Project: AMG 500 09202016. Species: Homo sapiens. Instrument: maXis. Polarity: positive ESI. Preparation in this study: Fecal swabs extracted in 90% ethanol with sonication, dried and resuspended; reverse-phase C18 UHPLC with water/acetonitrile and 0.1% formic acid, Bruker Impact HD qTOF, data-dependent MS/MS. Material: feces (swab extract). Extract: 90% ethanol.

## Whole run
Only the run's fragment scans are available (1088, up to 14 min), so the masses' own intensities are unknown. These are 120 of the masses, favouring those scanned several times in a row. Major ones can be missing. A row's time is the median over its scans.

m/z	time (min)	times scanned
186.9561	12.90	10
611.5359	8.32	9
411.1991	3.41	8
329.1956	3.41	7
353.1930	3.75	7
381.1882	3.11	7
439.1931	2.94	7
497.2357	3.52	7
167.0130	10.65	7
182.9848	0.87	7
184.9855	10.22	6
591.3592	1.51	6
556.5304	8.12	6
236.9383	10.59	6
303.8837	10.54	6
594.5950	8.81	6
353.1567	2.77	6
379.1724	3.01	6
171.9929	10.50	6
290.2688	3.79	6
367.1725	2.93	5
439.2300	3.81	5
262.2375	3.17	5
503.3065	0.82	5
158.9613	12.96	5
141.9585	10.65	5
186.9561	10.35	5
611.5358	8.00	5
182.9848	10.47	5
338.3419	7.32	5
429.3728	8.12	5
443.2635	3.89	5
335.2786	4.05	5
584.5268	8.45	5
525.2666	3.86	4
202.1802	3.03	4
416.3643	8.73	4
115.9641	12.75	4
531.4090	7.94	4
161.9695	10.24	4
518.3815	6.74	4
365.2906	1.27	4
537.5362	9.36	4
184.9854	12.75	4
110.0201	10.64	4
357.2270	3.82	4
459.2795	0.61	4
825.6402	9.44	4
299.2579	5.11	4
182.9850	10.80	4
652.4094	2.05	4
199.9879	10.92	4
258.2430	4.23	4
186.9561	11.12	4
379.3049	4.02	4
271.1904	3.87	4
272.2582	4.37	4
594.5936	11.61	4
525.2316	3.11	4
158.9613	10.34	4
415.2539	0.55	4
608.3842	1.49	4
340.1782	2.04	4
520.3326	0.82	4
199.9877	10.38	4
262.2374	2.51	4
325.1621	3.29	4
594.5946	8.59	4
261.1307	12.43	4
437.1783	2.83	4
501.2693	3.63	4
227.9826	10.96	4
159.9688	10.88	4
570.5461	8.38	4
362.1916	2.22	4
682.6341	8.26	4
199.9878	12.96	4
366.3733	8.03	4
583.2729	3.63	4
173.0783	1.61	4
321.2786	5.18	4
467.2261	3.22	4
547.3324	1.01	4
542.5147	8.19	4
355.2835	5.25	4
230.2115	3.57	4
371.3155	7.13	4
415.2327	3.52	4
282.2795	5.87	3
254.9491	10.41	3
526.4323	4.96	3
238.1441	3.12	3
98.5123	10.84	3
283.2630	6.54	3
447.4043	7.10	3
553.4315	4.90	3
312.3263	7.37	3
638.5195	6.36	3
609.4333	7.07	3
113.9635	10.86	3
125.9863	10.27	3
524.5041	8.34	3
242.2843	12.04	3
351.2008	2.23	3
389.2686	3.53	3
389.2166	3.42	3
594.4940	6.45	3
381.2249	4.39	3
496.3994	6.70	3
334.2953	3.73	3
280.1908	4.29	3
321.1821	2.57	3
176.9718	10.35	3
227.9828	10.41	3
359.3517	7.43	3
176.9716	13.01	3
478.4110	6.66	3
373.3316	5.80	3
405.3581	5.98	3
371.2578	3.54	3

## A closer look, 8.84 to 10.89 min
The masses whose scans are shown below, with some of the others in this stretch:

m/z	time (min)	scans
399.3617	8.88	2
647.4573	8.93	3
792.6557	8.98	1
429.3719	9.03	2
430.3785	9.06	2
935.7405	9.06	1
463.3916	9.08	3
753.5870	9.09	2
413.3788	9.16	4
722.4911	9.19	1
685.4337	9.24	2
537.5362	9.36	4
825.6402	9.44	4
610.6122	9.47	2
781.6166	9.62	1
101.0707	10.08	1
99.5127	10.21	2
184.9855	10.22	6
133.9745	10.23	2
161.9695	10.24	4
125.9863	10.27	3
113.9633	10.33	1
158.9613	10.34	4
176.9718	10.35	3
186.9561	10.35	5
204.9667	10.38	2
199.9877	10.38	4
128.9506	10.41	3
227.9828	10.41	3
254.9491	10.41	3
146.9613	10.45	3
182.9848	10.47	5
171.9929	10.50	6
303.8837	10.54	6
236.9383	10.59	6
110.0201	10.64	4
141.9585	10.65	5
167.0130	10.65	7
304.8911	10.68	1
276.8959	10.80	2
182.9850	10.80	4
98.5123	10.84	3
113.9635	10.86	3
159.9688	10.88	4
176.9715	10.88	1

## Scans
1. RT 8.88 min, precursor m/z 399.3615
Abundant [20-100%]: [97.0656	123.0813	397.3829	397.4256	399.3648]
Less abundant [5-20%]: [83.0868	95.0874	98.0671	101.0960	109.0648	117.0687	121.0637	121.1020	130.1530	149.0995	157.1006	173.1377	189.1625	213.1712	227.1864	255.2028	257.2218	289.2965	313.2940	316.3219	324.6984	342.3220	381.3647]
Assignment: Ion formula probably C28H47O+.

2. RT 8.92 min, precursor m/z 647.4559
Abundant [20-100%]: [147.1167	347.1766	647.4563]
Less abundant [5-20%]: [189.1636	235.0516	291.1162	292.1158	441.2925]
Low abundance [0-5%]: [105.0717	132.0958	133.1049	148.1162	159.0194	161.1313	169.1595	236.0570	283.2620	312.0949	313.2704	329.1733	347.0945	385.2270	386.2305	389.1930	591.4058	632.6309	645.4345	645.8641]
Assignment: [M+H]+ of C42H63O3P; best candidate, uncertain: Irgafos 168, CC(C)(C)c1ccc(OP(Oc2ccc(C(C)(C)C)cc2C(C)(C)C)Oc2ccc(C(C)(C)C)cc2C(C)(C)C)c(C(C)(C)C)c1. Likely class: Benzene and substituted derivatives.
Ranked candidates for C42H63O3P [M+H]+:
  Irgafos 168, CC(C)(C)c1ccc(OP(Oc2ccc(C(C)(C)C)cc2C(C)(C)C)Oc2ccc(C(C)(C)C)cc2C(C)(C)C)c(C(C)(C)C)c1, p=0.66
  tris[2-tert-butyl-4-(2-methylpropyl)phenyl] phosphite, CC(C)Cc1ccc(OP(Oc2ccc(CC(C)C)cc2C(C)(C)C)Oc2ccc(CC(C)C)cc2C(C)(C)C)c(C(C)(C)C)c1, p=0.03
  none of these, p=0.31
Fragment ions:
  m/z 647.4563 C42H64O3P+ precursor
  m/z 347.1766 C20H28O3P+
  m/z 235.0516 C12H12O3P+
  m/z 189.1636 C14H21+
  m/z 147.1167 C11H15+

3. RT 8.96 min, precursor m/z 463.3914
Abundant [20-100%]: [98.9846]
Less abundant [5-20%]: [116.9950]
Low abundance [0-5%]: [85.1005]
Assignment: Ion formula probably C26H56O4P+. Likely class: Organic phosphoric acids and derivatives.
Fragment ions:
  m/z 98.9846 H4O4P+
  m/z 85.1005 C6H13+

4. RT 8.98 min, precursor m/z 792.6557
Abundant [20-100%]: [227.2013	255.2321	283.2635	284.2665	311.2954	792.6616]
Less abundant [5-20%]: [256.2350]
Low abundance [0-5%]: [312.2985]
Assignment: Ion formula probably C44H90NO10+.
Ranked candidates for C44H86O10 [M+NH4]+:
  CCCCCCCCCCCCCCCCCC(=O)OCCOCCOCCOCCOCCOCCOCCOC(=O)CCCCCCCCCCC, p=0.44
  none of these, p=0.56
Fragment ions:
  m/z 792.6616 C44H90NO10+ precursor
  m/z 311.2954 C20H39O2+
  m/z 283.2635 C18H35O2+
  m/z 255.2321 C16H31O2+
  m/z 227.2013 C14H27O2+

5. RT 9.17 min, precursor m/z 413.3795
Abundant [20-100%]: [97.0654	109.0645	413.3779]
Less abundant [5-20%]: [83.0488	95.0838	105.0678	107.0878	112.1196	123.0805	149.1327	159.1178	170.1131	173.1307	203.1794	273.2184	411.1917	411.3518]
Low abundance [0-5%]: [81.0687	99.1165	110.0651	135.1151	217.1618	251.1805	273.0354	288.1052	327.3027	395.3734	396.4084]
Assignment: Ion formula probably C29H49O+. Likely class: Steroids and steroid derivatives.
Ranked candidates for C29H48O [M+H]+:
  CCC1CC2=CC(=O)CCC2(C)C2CCC3(C)C(C(C)CCCC(C)C)CCC3C12, p=0.06
  CC(C)CCCC(C)C1CCC2C3C(CCC12C)C1(C)CCC(=O)C=C1CC3(C)C, p=0.05
  none of these, p=0.89
Fragment ions:
  m/z 413.3779 C29H49O+ precursor
  m/z 327.3027 C24H39+ (loss of C5H10O)
  m/z 203.1794 C15H23+
  m/z 159.1178 C12H15+
  m/z 149.1327 C11H17+
  m/z 123.0805 C8H11O+
  m/z 109.0645 C7H9O+
  m/z 99.1165 C7H15+
  m/z 97.0654 C6H9O+
  m/z 83.0488 C5H7O+

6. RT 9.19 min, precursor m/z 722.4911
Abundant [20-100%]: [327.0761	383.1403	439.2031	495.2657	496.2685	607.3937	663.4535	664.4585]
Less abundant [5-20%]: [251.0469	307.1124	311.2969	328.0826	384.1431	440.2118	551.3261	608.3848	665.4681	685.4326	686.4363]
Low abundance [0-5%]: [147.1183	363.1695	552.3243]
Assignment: Ion formula probably C44H69NO5P+.
Fragment ions:
  m/z 665.4681 C42H66O4P+ (loss of C2H3NO)
  m/z 663.4535 C42H64O4P+ (loss of C2H5NO)
  m/z 608.3848 C37H55NO4P+ (loss of C7H14O)
  m/z 552.3243 C33H47NO4P+ (loss of C11H22O)
  m/z 551.3261 C34H48O4P+ (loss of C10H21NO)
  m/z 495.2657 C30H40O4P+
  m/z 439.2031 C26H32O4P+
  m/z 383.1403 C22H24O4P+
  m/z 363.1695 C20H28O4P+
  m/z 327.0761 C18H16O4P+
  m/z 307.1124 C23H15O+
  m/z 251.0469 C12H12O4P+

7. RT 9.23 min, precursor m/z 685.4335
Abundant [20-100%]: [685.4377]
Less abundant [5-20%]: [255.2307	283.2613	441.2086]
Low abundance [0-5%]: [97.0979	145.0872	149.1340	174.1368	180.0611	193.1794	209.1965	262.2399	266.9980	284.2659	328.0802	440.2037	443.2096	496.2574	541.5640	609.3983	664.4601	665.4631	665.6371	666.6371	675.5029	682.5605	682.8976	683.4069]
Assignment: Ion formula C42H63NaO4P+; adduct and structure open. This ion alone may not settle the call.

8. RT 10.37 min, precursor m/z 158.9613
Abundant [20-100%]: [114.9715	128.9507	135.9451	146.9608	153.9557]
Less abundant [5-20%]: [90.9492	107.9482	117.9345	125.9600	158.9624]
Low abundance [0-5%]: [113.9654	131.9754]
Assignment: Reads as inorganic or metal-containing ion.

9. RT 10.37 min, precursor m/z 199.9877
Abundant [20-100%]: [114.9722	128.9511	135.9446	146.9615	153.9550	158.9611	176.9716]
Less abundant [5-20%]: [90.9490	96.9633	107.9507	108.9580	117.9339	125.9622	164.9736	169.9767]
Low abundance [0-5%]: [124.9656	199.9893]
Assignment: Reads as inorganic or metal-containing ion.

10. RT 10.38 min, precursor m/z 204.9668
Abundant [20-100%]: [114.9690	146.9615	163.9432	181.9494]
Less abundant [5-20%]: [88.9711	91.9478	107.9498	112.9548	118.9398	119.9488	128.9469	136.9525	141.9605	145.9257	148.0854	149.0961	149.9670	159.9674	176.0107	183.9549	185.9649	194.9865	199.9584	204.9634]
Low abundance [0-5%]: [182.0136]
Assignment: Reads as inorganic or metal-containing ion. A better scan would help confirm this.

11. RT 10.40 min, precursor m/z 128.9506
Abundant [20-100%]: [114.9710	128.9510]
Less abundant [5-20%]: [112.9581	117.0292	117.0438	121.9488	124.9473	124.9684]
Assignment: Ion formula probably C2H3Cl2O2+. A better scan would help confirm this. Some main peaks are unassigned, so the spectrum may be mixed.

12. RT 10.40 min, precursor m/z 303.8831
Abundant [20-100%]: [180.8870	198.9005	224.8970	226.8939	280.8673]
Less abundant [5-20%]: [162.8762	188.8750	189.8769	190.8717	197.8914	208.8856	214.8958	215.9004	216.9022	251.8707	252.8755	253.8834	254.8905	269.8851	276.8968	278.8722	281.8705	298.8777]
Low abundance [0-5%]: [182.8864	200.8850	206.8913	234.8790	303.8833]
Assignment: Reads as inorganic or metal-containing ion.

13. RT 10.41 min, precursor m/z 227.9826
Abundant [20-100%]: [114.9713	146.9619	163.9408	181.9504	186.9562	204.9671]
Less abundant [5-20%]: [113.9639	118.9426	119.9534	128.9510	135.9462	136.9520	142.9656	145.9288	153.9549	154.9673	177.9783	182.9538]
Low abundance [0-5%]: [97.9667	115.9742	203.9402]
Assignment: Reads as inorganic or metal-containing ion.

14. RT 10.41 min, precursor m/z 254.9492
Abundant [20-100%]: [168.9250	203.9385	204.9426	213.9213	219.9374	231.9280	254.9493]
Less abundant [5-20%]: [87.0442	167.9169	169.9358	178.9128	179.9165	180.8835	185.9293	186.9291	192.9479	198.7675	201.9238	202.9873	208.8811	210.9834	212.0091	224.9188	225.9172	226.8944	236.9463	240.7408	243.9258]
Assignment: Ion formula probably C7H6Cl3N2O2+.

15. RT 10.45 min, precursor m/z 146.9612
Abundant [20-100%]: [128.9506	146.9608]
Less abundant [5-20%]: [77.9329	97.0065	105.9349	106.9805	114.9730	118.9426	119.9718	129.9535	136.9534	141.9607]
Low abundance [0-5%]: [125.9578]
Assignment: Reads as inorganic or metal-containing ion.

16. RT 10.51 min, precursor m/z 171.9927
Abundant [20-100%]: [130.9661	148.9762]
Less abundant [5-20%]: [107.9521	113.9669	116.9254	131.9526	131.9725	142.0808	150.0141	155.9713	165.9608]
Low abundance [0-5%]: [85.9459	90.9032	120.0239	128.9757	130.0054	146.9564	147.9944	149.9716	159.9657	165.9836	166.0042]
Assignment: Reads as inorganic or metal-containing ion. A better scan would help confirm this.

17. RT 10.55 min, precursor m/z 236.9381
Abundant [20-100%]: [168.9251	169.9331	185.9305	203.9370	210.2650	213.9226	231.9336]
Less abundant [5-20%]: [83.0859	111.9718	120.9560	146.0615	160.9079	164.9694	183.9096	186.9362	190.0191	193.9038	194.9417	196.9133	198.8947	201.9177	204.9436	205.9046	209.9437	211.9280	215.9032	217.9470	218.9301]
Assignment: Reads as inorganic or metal-containing ion.

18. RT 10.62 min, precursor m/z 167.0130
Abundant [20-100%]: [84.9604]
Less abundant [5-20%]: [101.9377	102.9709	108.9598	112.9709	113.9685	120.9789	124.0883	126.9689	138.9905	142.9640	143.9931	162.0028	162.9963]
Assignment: Reads as inorganic or metal-containing ion. A better scan would help confirm this.

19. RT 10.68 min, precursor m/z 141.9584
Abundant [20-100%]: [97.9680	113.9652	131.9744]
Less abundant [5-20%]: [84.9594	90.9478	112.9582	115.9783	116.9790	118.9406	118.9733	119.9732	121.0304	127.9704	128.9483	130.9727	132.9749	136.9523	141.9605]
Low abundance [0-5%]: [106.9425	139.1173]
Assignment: Reads as inorganic or metal-containing ion.

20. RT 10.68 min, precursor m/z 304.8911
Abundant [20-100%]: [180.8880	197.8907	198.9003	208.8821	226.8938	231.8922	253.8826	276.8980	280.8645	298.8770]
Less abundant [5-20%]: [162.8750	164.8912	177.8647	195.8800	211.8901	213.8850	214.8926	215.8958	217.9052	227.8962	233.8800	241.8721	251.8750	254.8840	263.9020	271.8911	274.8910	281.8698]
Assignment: Reads as inorganic or metal-containing ion.

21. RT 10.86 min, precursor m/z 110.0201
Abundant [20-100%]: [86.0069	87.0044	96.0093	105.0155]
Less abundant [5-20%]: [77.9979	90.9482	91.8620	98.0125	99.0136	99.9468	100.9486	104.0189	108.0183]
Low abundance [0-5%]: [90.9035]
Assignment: Reads as inorganic or metal-containing ion. A better scan would help confirm this.

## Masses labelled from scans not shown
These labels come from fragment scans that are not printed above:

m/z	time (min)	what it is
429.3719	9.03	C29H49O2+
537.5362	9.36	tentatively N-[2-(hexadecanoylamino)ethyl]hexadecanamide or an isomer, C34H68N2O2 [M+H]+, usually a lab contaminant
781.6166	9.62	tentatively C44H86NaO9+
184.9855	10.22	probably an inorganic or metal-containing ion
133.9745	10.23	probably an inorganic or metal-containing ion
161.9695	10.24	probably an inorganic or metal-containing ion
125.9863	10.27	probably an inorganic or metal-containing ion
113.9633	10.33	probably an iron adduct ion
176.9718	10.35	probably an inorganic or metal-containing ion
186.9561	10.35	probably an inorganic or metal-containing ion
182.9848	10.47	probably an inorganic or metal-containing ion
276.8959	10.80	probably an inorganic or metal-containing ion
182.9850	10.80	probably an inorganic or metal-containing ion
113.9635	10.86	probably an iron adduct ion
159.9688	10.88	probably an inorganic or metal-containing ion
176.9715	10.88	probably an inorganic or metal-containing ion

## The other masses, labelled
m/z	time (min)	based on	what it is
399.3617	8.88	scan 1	tentatively C28H47O+
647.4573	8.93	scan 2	tentatively Irgafos 168, C42H63O3P [M+H]+, usually a lab contaminant
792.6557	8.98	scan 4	tentatively C44H90NO10+
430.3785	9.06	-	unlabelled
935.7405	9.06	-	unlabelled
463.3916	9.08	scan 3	tentatively C26H56O4P+
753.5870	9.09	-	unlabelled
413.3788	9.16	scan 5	tentatively C29H49O+
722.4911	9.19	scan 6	tentatively C44H69NO5P+
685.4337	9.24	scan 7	probably C42H63NaO4P+
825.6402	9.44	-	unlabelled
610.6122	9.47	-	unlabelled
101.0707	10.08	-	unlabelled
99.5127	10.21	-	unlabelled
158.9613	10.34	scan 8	probably an inorganic or metal-containing ion
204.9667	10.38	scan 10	probably an inorganic or metal-containing ion
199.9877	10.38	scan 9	probably an inorganic or metal-containing ion
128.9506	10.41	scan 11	tentatively C2H3Cl2O2+ (the spectrum may be mixed)
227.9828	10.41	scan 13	probably an inorganic or metal-containing ion
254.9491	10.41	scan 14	tentatively C7H6Cl3N2O2+
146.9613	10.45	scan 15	probably an inorganic or metal-containing ion
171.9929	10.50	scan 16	probably an inorganic or metal-containing ion
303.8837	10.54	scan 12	probably an inorganic or metal-containing ion
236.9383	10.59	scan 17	probably an inorganic or metal-containing ion
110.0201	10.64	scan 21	probably an inorganic or metal-containing ion
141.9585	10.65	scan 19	probably an inorganic or metal-containing ion
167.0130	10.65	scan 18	probably an inorganic or metal-containing ion
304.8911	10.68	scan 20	probably an inorganic or metal-containing ion
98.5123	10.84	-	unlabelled